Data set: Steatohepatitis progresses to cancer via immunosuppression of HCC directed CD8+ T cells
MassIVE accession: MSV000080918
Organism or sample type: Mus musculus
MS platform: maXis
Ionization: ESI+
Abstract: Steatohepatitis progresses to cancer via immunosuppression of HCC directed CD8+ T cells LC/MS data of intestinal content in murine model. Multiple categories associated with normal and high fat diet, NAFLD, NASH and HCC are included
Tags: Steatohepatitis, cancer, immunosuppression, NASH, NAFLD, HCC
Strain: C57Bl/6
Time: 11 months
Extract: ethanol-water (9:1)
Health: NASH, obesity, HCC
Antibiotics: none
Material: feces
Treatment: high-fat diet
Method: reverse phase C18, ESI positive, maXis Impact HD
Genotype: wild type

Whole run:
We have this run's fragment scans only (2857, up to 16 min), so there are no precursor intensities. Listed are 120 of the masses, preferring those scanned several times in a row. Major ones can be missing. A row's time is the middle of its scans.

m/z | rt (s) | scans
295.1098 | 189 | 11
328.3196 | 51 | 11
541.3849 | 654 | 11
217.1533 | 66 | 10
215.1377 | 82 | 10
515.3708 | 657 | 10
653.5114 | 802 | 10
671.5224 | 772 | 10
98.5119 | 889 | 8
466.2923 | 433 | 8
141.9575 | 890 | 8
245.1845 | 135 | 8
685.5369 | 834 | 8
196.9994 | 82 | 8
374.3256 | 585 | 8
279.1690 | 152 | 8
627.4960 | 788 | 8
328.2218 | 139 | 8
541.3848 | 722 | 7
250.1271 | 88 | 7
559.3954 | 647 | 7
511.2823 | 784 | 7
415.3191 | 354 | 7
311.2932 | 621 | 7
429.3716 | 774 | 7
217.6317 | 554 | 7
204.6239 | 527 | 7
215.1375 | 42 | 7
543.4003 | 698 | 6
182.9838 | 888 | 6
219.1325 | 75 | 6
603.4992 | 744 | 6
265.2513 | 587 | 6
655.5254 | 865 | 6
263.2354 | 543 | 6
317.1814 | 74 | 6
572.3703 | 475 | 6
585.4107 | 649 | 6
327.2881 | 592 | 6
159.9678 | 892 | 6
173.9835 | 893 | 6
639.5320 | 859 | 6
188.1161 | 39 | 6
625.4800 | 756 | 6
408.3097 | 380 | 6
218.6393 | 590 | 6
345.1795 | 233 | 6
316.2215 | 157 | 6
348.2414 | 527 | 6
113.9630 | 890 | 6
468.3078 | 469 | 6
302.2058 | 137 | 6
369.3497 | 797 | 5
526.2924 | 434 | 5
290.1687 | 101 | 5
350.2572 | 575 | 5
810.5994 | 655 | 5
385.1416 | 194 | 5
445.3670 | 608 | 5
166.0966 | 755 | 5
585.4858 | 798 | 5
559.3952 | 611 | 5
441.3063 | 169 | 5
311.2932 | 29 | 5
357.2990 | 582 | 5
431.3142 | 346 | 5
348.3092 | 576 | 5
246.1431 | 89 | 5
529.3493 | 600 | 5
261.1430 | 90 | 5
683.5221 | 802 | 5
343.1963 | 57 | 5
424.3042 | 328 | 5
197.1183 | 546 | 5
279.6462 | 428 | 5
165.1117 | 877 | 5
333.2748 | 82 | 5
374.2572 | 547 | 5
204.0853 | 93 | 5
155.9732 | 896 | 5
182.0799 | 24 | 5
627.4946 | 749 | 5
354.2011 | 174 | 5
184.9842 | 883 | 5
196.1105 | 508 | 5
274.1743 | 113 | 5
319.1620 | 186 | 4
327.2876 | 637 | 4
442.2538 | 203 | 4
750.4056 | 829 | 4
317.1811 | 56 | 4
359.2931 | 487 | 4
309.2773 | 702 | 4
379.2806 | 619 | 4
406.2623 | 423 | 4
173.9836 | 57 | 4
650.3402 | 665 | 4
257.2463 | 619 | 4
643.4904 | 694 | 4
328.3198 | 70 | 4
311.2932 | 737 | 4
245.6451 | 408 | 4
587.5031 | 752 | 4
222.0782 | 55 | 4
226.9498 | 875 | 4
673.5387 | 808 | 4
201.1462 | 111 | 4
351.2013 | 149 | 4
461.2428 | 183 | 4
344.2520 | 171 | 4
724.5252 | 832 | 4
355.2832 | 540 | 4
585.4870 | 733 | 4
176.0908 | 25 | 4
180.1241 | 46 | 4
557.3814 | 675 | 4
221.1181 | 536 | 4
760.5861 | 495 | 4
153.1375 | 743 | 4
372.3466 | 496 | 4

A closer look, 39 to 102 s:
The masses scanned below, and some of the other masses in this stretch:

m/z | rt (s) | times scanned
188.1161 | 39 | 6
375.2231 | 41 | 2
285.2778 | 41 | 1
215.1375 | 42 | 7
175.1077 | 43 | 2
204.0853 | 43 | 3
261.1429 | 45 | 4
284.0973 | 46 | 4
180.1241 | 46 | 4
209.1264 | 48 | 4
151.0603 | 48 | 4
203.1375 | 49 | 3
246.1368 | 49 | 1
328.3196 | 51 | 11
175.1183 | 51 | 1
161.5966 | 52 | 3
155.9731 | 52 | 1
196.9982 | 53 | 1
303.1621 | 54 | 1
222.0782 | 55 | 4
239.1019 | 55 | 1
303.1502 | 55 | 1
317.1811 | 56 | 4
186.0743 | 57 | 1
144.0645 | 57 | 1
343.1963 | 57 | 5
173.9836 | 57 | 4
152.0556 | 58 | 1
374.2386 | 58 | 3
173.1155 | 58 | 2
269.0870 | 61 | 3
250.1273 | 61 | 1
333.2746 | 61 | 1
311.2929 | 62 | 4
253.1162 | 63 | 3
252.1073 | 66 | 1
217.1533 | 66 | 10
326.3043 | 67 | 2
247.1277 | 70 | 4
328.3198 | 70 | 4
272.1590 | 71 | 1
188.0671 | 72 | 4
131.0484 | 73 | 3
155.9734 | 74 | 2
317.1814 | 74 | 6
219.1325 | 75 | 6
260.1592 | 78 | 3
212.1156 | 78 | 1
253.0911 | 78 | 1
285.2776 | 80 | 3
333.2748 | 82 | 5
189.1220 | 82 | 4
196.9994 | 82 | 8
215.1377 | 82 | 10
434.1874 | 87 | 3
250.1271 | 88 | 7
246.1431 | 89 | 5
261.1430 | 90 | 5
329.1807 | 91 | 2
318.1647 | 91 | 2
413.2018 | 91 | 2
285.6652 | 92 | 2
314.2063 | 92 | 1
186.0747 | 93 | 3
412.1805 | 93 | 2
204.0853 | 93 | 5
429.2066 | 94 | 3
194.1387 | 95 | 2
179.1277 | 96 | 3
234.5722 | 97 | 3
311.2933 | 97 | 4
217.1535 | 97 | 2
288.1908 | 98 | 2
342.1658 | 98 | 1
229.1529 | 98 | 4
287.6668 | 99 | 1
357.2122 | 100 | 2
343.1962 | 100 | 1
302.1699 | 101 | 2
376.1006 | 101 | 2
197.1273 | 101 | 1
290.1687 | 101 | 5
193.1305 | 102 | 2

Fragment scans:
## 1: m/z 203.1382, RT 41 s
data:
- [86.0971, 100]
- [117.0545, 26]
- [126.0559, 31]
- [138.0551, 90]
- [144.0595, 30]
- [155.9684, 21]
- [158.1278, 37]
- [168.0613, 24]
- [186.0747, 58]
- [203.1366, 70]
Tentative composition C9H19N2O3+.

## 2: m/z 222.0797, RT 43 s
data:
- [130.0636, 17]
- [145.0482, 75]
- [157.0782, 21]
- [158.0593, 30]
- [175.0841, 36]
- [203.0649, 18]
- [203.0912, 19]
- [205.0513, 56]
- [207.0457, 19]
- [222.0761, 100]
Formula candidates: C8H16NO4S+ 0.36.

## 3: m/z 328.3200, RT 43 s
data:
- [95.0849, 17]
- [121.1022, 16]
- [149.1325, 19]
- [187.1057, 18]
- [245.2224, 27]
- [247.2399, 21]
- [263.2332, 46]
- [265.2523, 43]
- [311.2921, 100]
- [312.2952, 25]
Likely formula C20H38O2 ([M+NH4]+, ion C20H42NO2+).
Annotated peaks: m/z 95.0849 C7H11+; m/z 121.1022 C9H13+; m/z 149.1325 C11H17+; m/z 247.2399 C18H31+; m/z 265.2523 C18H33O+; m/z 311.2921 C20H39O2+ (NH3 lost)

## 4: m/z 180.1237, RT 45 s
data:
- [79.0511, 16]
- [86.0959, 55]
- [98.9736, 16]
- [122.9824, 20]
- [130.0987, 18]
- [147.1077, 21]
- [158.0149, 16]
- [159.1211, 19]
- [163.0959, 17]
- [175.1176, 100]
Precursor loses NH3 to 163.0959. Low-mass fragments fit 86.0959 C5H12N+.

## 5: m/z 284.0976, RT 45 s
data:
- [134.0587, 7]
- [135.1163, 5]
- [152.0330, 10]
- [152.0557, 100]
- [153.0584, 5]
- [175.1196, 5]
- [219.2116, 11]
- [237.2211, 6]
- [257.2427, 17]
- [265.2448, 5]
Tentative composition C10H14N5O5+.
Chance of each structure for C10H13N5O5 [M+H]+: Guanosine, Nc1nc2c(ncn2C2OC(CO)C(O)C2O)c(=O)[nH]1, p=10%; other, p=90%
Annotated peaks: m/z 134.0587 C8H8NO+; m/z 152.0330 C7H6NO3+; m/z 152.0557 C5H6N5O+

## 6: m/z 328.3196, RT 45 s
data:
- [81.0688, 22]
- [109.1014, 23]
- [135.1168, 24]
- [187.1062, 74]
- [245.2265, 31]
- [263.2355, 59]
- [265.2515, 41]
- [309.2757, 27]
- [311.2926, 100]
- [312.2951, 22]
Likely formula C20H38O2 ([M+NH4]+, ion C20H42NO2+).
Annotated peaks: m/z 81.0688 C6H9+; m/z 109.1014 C8H13+; m/z 135.1168 C10H15+; m/z 265.2515 C18H33O+; m/z 311.2926 C20H39O2+ (NH3 lost)

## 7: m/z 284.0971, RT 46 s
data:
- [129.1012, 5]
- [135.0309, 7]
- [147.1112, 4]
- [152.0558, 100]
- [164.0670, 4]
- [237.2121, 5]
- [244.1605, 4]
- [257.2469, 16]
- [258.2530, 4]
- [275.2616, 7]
Likely formula C10H13N5O5 ([M+H]+, ion C10H14N5O5+).
Annotated peaks: m/z 152.0558 C5H6N5O+

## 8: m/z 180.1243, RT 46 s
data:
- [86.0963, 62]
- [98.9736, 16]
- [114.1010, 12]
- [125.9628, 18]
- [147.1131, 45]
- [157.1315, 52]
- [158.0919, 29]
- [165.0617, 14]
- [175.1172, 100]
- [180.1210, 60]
Low-mass fragments fit 86.0963 C5H12N+.

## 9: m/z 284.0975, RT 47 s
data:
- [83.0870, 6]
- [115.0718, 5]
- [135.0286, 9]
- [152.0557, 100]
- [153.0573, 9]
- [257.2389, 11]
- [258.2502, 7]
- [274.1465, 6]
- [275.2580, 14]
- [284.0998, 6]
Likely formula C10H13N5O5 ([M+H]+, ion C10H14N5O5+).
Annotated peaks: m/z 152.0557 C5H6N5O+; m/z 284.0998 C10H14N5O5+ (precursor)

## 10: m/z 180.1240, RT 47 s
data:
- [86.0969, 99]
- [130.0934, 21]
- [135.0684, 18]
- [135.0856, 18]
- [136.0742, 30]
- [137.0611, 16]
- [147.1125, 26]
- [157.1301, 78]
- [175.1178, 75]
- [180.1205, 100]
Low-mass fragments fit 86.0969 C5H12N+.

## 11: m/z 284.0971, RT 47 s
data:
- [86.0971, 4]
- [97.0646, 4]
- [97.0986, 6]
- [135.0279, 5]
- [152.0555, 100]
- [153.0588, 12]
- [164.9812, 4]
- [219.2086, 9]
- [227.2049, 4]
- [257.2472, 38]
Likely formula C10H13N5O5 ([M+H]+, ion C10H14N5O5+).
Annotated peaks: m/z 152.0555 C5H6N5O+

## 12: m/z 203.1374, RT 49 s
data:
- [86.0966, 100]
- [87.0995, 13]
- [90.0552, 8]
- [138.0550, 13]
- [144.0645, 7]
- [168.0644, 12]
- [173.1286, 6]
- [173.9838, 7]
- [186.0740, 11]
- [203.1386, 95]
Likely formula C9H18N2O3 ([M+H]+, ion C9H19N2O3+). Likely class: Carboxylic acids and derivatives.
Annotated peaks: m/z 86.0966 C5H12N+; m/z 90.0552 C3H8NO2+; m/z 144.0645 C6H10NO3+ (C3H9N lost); m/z 173.1286 C8H17N2O2+ (CH2O lost); m/z 203.1386 C9H19N2O3+ (precursor)

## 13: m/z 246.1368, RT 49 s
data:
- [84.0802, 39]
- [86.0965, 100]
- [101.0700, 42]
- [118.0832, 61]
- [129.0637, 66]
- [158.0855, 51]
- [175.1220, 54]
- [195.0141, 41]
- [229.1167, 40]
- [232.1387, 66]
Low-mass fragments fit 101.0700 C4H9N2O+, 86.0965 C5H12N+, 84.0802 C5H10N+.

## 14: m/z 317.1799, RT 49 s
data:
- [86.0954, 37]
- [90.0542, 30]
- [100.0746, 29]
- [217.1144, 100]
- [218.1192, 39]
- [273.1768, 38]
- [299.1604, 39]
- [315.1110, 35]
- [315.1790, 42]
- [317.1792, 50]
Low-mass fragments fit 90.0542 C3H8NO2+, 86.0954 C5H12N+.

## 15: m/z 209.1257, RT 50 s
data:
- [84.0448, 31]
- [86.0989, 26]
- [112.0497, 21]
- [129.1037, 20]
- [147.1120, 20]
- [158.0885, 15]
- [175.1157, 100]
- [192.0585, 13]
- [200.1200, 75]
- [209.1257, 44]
Low-mass fragments fit 84.0448 C4H6NO+.

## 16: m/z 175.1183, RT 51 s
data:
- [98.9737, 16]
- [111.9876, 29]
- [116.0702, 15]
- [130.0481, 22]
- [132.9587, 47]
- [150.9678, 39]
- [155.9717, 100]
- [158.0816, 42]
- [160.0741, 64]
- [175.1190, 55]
Tentative composition C6H15N4O2+. A better scan would help confirm this.

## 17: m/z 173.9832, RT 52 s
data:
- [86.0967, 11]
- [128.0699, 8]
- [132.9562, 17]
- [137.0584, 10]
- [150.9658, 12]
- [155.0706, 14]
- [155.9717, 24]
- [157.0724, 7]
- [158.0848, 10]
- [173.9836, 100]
Tentative composition C5H4NO4S+. A better scan would help confirm this.

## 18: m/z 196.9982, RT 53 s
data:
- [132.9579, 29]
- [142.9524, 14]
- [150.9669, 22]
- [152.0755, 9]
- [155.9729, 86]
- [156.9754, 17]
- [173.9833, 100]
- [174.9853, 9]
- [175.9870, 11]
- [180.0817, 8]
Reads as inorganic or metal-containing ion.

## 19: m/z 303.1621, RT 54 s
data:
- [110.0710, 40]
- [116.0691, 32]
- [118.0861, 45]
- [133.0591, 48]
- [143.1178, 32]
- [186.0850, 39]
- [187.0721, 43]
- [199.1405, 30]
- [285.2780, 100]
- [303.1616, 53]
Low-mass fragments fit 118.0861 C5H12NO2+, 116.0691 C5H10NO2+.

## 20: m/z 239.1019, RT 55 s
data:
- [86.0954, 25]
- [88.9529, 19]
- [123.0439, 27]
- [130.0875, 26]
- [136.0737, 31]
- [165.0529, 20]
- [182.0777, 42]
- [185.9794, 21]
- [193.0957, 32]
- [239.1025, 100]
Tentative composition C11H15N2O4+. Some main peaks are unassigned, so the spectrum may be mixed.

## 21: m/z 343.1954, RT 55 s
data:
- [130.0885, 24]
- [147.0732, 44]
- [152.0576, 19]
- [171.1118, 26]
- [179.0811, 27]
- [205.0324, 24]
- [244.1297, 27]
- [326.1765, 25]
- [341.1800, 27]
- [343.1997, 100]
Tentative composition C15H27N4O5+. A better scan would help confirm this.

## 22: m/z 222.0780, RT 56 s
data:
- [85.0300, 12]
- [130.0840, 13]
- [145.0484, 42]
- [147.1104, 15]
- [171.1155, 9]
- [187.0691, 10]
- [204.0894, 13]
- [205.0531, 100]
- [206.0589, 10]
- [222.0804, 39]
Tentative composition C8H16NO4S+. This spectrum alone may not be enough to confirm it.
Annotated peaks: m/z 145.0484 C6H9O4+ (C2H7NS lost); m/z 205.0531 C8H13O4S+ (NH3 lost); m/z 222.0804 C8H16NO4S+ (precursor)

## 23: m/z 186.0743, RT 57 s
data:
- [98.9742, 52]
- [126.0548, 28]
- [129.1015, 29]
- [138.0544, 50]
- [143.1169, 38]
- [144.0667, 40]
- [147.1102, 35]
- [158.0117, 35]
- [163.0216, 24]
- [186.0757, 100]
Tentative composition C8H12NO4+. A better scan would help confirm this. Some main peaks are unassigned, so the spectrum may be mixed.

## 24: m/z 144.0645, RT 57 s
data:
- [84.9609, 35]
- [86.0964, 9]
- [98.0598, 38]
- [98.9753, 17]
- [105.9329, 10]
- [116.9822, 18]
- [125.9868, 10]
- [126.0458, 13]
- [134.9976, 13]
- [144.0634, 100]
Tentative composition C6H10NO3+.

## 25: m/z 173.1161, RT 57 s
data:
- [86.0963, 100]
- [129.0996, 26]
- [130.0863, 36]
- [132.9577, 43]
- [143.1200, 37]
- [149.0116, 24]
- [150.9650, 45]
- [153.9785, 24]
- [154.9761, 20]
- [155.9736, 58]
Unassigned.

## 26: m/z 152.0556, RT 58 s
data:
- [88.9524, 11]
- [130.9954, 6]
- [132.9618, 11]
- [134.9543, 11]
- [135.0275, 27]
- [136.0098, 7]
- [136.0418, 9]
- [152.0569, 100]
The ion is C5H6N5O+. A better scan would help confirm this.

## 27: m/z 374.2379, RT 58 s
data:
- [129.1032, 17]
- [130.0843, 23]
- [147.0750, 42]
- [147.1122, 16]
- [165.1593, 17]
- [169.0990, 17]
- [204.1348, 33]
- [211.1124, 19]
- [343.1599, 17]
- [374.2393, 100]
Low-mass fragments fit 129.1032 C6H13N2O+.

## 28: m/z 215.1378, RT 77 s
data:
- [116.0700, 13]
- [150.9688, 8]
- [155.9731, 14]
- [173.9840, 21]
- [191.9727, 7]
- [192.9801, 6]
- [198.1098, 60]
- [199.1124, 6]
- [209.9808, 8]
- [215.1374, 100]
Likely formula C10H18N2O3 ([M+H]+, ion C10H19N2O3+).
Annotated peaks: m/z 116.0700 C5H10NO2+ (C5H9NO lost); m/z 198.1098 C10H16NO3+ (NH3 lost); m/z 215.1374 C10H19N2O3+ (precursor)

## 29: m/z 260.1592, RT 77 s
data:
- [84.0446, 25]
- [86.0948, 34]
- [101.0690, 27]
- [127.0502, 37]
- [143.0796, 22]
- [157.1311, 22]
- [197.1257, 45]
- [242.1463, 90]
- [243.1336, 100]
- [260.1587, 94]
Likely formula C11H21N3O4 ([M+H]+, ion C11H22N3O4+). Likely class: Carboxylic acids and derivatives.
Annotated peaks: m/z 84.0446 C4H6NO+; m/z 86.0948 C5H12N+; m/z 101.0690 C4H9N2O+; m/z 127.0502 C5H7N2O2+; m/z 143.0796 C6H11N2O2+; m/z 157.1311 C8H17N2O+; m/z 197.1257 C10H17N2O2+ (CH5NO2 lost); m/z 242.1463 C11H20N3O3+ (H2O lost); m/z 243.1336 C11H19N2O4+ (NH3 lost); m/z 260.1587 C11H22N3O4+ (precursor)

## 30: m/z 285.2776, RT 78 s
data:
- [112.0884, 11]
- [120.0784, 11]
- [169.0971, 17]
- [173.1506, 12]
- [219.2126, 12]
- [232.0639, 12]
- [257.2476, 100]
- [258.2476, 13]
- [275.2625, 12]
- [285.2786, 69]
The ion is C18H37O2+. Likely class: Fatty Acyls.
Chance of each structure for C18H36O2 [M+H]+: ethyl hexadecanoate, CCCCCCCCCCCCCCCC(=O)OCC, p=20%; stearic acid, CCCCCCCCCCCCCCCCCC(=O)O, p=13%; other, p=67%
Annotated peaks: m/z 257.2476 C16H33O2+ (C2H4 lost); m/z 285.2786 C18H37O2+ (precursor)

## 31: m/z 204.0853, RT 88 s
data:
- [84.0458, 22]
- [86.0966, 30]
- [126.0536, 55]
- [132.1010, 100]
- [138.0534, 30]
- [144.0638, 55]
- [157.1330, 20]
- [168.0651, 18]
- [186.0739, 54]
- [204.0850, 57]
The ion is C8H14NO5+. May be an in-source fragment.
Annotated peaks: m/z 86.0966 C5H12N+; m/z 126.0536 C6H8NO2+ (C2H6O3 lost); m/z 132.1010 C6H14NO2+ (C2O3 lost); m/z 138.0534 C7H8NO2+; m/z 144.0638 C6H10NO3+ (C2H4O2 lost); m/z 168.0651 C8H10NO3+ (2 H2O lost); m/z 186.0739 C8H12NO4+ (H2O lost); m/z 204.0850 C8H14NO5+ (precursor)

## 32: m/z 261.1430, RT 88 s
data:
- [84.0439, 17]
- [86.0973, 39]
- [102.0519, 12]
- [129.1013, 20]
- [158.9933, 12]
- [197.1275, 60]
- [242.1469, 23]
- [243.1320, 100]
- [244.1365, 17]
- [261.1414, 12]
Likely formula C11H20N2O5 ([M+H]+, ion C11H21N2O5+). Likely class: Carboxylic acids and derivatives.
Chance of each structure for C11H20N2O5 [M+H]+: Glu-Leu, CC(C)CC(NC(=O)C(N)CCC(=O)O)C(=O)O, p=17%; glutamylisoleucine, CCC(C)C(NC(=O)C(N)CCC(=O)O)C(=O)O, p=14%; gamma-Glutamylleucine, CC(C)CC(NC(=O)CCC(N)C(=O)O)C(=O)O, p=5%; other, p=64%
Annotated peaks: m/z 84.0439 C4H6NO+; m/z 86.0973 C5H12N+; m/z 129.1013 C6H13N2O+; m/z 197.1275 C10H17N2O2+ (CH2O2 + H2O lost); m/z 243.1320 C11H19N2O4+ (H2O lost); m/z 261.1414 C11H21N2O5+ (precursor)

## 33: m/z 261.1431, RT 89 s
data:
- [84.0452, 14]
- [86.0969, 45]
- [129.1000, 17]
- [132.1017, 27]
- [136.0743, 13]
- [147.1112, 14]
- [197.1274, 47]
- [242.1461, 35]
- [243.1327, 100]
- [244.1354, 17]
Likely formula C11H20N2O5 ([M+H]+, ion C11H21N2O5+).
Chance of each structure for C11H20N2O5 [M+H]+: Glu-Leu, CC(C)CC(NC(=O)C(N)CCC(=O)O)C(=O)O, p=16%; glutamylisoleucine, CCC(C)C(NC(=O)C(N)CCC(=O)O)C(=O)O, p=14%; gamma-Glutamylleucine, CC(C)CC(NC(=O)CCC(N)C(=O)O)C(=O)O, p=5%; other, p=65%
Annotated peaks: m/z 84.0452 C4H6NO+; m/z 86.0969 C5H12N+; m/z 129.1000 C6H13N2O+; m/z 132.1017 C6H14NO2+; m/z 136.0743 C8H10NO+; m/z 147.1112 C6H15N2O2+; m/z 197.1274 C10H17N2O2+ (CH2O2 + H2O lost); m/z 243.1327 C11H19N2O4+ (H2O lost)

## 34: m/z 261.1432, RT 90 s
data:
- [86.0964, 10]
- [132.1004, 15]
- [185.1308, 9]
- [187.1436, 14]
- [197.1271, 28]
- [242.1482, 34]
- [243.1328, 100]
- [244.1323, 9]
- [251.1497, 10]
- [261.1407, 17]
Likely formula C11H20N2O5 ([M+H]+, ion C11H21N2O5+).
Chance of each structure for C11H20N2O5 [M+H]+: Glu-Leu, CC(C)CC(NC(=O)C(N)CCC(=O)O)C(=O)O, p=17%; glutamylisoleucine, CCC(C)C(NC(=O)C(N)CCC(=O)O)C(=O)O, p=14%; gamma-Glutamylleucine, CC(C)CC(NC(=O)CCC(N)C(=O)O)C(=O)O, p=5%; other, p=64%
Annotated peaks: m/z 86.0964 C5H12N+; m/z 132.1004 C6H14NO2+; m/z 187.1436 C9H19N2O2+ (C2H2O3 lost); m/z 197.1271 C10H17N2O2+ (CH2O2 + H2O lost); m/z 243.1328 C11H19N2O4+ (H2O lost); m/z 261.1407 C11H21N2O5+ (precursor)

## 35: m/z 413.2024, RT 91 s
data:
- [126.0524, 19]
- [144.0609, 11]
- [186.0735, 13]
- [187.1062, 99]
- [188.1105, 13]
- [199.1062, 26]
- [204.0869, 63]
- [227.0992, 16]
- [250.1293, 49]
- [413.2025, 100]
Likely formula C18H28N4O7 ([M+H]+, ion C18H29N4O7+).
Chance of each structure for C18H28N4O7 [M+H]+: CC(NC(=O)C1CCCN1C(=O)C(CCC(=O)O)NC(=O)C1CCCN1)C(=O)O (in silico), p=16%; other, p=84%
Annotated peaks: m/z 187.1062 C8H15N2O3+; m/z 199.1062 C9H15N2O3+; m/z 204.0869 C8H14NO5+; m/z 250.1293 C10H20NO6+; m/z 413.2025 C18H29N4O7+ (precursor)

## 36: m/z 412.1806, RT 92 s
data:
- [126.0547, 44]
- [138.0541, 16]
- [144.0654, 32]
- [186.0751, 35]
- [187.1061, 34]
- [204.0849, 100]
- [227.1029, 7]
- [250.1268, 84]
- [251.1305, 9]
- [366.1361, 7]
Likely formula C16H29NO11 ([M+H]+, ion C16H30NO11+). Likely class: Organooxygen compounds.
Chance of each structure for C16H29NO11 [M+H]+: CCOC1OC(CO)C(O)C(OC2OC(CO)C(O)C(O)C2O)C1NC(C)=O (in silico), p=16%; CCOC1OC(CO)C(O)C(OC2OC(CO)C(O)C(O)C2NC(C)=O)C1O, p=3%; other, p=81%
Annotated peaks: m/z 126.0547 C6H8NO2+; m/z 138.0541 C7H8NO2+; m/z 144.0654 C6H10NO3+; m/z 186.0751 C8H12NO4+; m/z 204.0849 C8H14NO5+; m/z 250.1268 C10H20NO6+; m/z 366.1361 C14H24NO10+ (C2H6O lost)

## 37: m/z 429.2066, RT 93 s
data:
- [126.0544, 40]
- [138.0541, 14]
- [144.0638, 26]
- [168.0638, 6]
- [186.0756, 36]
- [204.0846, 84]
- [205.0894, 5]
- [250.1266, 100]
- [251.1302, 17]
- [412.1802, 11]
Elutes with scan 36, and the two masses fit one molecule, C16H29NO11, as [M+H]+ there and [M+NH4]+ here. So this ion is probably C16H33N2O11+.
Chance of each structure for C16H29NO11 [M+NH4]+: CCOC1OC(CO)C(O)C(OC2OC(CO)C(O)C(O)C2O)C1NC(C)=O (in silico), p=19%; other, p=81%
Annotated peaks: m/z 126.0544 C6H8NO2+; m/z 138.0541 C7H8NO2+; m/z 144.0638 C6H10NO3+; m/z 168.0638 C8H10NO3+; m/z 186.0756 C8H12NO4+; m/z 204.0846 C8H14NO5+; m/z 250.1266 C10H20NO6+; m/z 412.1802 C16H30NO11+ (NH3 lost)

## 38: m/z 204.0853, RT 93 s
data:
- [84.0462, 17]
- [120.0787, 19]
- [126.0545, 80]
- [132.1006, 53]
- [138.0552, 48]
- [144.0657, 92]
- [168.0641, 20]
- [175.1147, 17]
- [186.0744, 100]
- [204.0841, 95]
The ion is C8H14NO5+. May be an in-source fragment.
Annotated peaks: m/z 126.0545 C6H8NO2+ (C2H6O3 lost); m/z 132.1006 C6H14NO2+ (C2O3 lost); m/z 138.0552 C7H8NO2+; m/z 144.0657 C6H10NO3+ (C2H4O2 lost); m/z 168.0641 C8H10NO3+ (2 H2O lost); m/z 186.0744 C8H12NO4+ (H2O lost); m/z 204.0841 C8H14NO5+ (precursor)

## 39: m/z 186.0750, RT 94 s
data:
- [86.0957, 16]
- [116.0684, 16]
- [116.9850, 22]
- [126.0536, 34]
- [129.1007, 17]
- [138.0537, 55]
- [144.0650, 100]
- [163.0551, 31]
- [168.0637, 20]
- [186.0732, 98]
The ion is C8H12NO4+.
Annotated peaks: m/z 86.0957 C5H12N+ (C3O4 lost); m/z 116.0684 C5H10NO2+ (C3H2O2 lost); m/z 126.0536 C6H8NO2+ (C2H4O2 lost); m/z 138.0537 C7H8NO2+ (CH4O2 lost); m/z 144.0650 C6H10NO3+ (C2H2O lost); m/z 168.0637 C8H10NO3+ (H2O lost); m/z 186.0732 C8H12NO4+ (precursor)

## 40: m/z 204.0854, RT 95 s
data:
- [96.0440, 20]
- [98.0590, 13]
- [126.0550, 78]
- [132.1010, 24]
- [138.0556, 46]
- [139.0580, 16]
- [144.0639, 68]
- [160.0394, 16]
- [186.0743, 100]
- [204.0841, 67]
The ion is C8H14NO5+. May be an in-source fragment.
Annotated peaks: m/z 96.0440 C5H6NO+; m/z 98.0590 C5H8NO+; m/z 126.0550 C6H8NO2+ (C2H6O3 lost); m/z 132.1010 C6H14NO2+ (C2O3 lost); m/z 138.0556 C7H8NO2+; m/z 144.0639 C6H10NO3+ (C2H4O2 lost); m/z 186.0743 C8H12NO4+ (H2O lost); m/z 204.0841 C8H14NO5+ (precursor)

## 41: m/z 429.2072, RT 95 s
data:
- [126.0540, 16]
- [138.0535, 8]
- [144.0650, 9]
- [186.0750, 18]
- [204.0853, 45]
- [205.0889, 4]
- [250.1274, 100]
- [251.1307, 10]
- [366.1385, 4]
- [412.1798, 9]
Appears at about the same time as scan 36, and together they fit one molecule, C16H29NO11, as [M+H]+ there and [M+NH4]+ here. That would make the ion C16H33N2O11+.
Chance of each structure for C16H29NO11 [M+NH4]+: CCOC1OC(CO)C(O)C(OC2OC(CO)C(O)C(O)C2O)C1NC(C)=O (in silico), p=19%; other, p=81%
Annotated peaks: m/z 126.0540 C6H8NO2+; m/z 138.0535 C7H8NO2+; m/z 144.0650 C6H10NO3+; m/z 186.0750 C8H12NO4+; m/z 204.0853 C8H14NO5+; m/z 250.1274 C10H20NO6+; m/z 366.1385 C14H24NO10+; m/z 412.1798 C16H30NO11+ (NH3 lost)

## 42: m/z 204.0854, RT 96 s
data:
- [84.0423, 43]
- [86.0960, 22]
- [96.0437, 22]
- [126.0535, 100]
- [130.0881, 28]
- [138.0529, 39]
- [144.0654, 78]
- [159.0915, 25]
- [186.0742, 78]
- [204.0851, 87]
The ion is C8H14NO5+. May be an in-source fragment.
Annotated peaks: m/z 86.0960 C5H12N+; m/z 96.0437 C5H6NO+; m/z 126.0535 C6H8NO2+ (C2H6O3 lost); m/z 138.0529 C7H8NO2+; m/z 144.0654 C6H10NO3+ (C2H4O2 lost); m/z 186.0742 C8H12NO4+ (H2O lost); m/z 204.0851 C8H14NO5+ (precursor)

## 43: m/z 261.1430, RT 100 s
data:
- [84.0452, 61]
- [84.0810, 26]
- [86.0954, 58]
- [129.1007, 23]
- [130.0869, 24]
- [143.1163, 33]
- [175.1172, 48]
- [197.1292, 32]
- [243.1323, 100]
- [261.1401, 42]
Likely formula C11H20N2O5 ([M+H]+, ion C11H21N2O5+).
Chance of each structure for C11H20N2O5 [M+H]+: Glu-Leu, CC(C)CC(NC(=O)C(N)CCC(=O)O)C(=O)O, p=4%; gamma-Glutamylleucine, CC(C)CC(NC(=O)CCC(N)C(=O)O)C(=O)O, p=4%; gamma-Glu-Ile, CCC(C)C(NC(=O)CCC(N)C(=O)O)C(=O)O, p=3%; other, p=89%
Annotated peaks: m/z 84.0452 C4H6NO+; m/z 84.0810 C5H10N+; m/z 86.0954 C5H12N+; m/z 129.1007 C6H13N2O+; m/z 130.0869 C6H12NO2+; m/z 143.1163 C7H15N2O+; m/z 197.1292 C10H17N2O2+ (CH2O2 + H2O lost); m/z 243.1323 C11H19N2O4+ (H2O lost)

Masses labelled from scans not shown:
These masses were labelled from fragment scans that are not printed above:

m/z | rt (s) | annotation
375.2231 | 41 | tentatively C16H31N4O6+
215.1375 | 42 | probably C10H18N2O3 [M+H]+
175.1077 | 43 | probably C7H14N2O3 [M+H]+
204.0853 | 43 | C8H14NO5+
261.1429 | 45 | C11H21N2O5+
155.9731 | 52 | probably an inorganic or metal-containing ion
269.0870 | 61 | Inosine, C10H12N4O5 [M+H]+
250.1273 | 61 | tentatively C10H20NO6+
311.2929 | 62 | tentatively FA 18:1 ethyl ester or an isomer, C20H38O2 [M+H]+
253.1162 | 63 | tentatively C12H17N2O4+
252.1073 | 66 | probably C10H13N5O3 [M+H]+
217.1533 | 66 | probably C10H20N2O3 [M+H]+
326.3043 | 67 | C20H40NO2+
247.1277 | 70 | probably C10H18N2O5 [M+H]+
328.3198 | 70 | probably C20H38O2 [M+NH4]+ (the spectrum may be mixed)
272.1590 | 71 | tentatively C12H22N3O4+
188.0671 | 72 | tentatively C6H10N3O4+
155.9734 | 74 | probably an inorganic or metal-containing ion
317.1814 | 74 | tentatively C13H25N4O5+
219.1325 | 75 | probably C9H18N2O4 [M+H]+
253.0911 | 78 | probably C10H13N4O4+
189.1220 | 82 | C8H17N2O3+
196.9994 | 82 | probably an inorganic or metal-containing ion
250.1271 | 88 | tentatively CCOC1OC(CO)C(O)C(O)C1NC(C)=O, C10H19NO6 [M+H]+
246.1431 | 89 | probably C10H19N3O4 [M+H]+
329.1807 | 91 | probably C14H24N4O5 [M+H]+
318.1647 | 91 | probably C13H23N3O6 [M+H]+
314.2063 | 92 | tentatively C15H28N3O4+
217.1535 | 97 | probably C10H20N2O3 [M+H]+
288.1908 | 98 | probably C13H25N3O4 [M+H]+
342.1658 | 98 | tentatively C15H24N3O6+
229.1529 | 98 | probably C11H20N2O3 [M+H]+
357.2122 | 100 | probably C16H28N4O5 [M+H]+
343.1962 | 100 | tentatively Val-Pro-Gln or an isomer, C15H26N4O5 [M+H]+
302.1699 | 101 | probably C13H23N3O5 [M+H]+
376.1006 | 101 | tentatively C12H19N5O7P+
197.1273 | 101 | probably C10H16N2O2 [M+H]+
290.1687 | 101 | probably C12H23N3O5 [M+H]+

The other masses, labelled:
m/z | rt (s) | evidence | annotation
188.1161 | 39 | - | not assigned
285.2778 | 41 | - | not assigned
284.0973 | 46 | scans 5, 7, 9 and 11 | probably C10H13N5O5 [M+H]+
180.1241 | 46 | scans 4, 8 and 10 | not assigned
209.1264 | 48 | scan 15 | not assigned
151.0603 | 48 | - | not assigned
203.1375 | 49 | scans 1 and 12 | probably C9H18N2O3 [M+H]+
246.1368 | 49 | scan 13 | not assigned
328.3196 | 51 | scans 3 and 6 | probably C20H38O2 [M+NH4]+
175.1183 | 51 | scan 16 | tentatively C6H15N4O2+
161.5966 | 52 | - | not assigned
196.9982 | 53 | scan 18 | probably an inorganic or metal-containing ion
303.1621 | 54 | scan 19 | not assigned
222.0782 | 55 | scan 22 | tentatively C8H16NO4S+
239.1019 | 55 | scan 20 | tentatively C11H15N2O4+ (the spectrum may be mixed)
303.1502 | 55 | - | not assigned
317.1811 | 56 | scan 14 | not assigned
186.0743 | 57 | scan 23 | tentatively C8H12NO4+ (the spectrum may be mixed)
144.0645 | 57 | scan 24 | tentatively C6H10NO3+
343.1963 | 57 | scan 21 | tentatively C15H27N4O5+
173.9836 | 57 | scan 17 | tentatively C5H4NO4S+
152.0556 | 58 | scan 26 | probably C5H6N5O+
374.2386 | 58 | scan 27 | not assigned
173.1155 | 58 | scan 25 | not assigned
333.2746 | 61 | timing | probably [M+Na]+ of the molecule that gives 311.2929 (tentatively FA 18:1 ethyl ester or an isomer)
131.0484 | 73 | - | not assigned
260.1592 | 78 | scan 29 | probably C11H21N3O4 [M+H]+
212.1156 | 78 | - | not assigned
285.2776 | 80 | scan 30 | C18H37O2+
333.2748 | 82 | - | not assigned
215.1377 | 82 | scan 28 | probably C10H18N2O3 [M+H]+
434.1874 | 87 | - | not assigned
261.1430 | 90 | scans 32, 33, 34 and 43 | probably C11H20N2O5 [M+H]+
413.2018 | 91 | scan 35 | probably C18H28N4O7 [M+H]+
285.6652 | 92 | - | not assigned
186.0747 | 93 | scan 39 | C8H12NO4+
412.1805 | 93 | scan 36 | probably C16H29NO11 [M+H]+
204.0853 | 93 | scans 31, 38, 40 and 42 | C8H14NO5+
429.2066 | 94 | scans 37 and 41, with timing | probably [M+NH4]+ of the molecule that gives 412.1805 (C16H29NO11)
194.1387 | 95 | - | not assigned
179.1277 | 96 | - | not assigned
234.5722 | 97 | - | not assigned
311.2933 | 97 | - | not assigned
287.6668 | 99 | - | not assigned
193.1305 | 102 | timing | probably [M+H-2H2O]+ of the molecule that gives 229.1529 (C11H20N2O3)

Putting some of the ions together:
- At 62 s, 2 masses probably come from one molecule, tentatively FA 18:1 ethyl ester or an isomer (C20H38O2): 311.2929 [M+H]+ and 333.2746 [M+Na]+.
- At 93 s, 2 masses probably come from one molecule, C16H29NO11: 412.1805 [M+H]+ and 429.2066 [M+NH4]+.
- At 98 s, 2 masses probably come from one molecule, C11H20N2O3: 229.1529 [M+H]+ and 193.1305 [M+H-2H2O]+.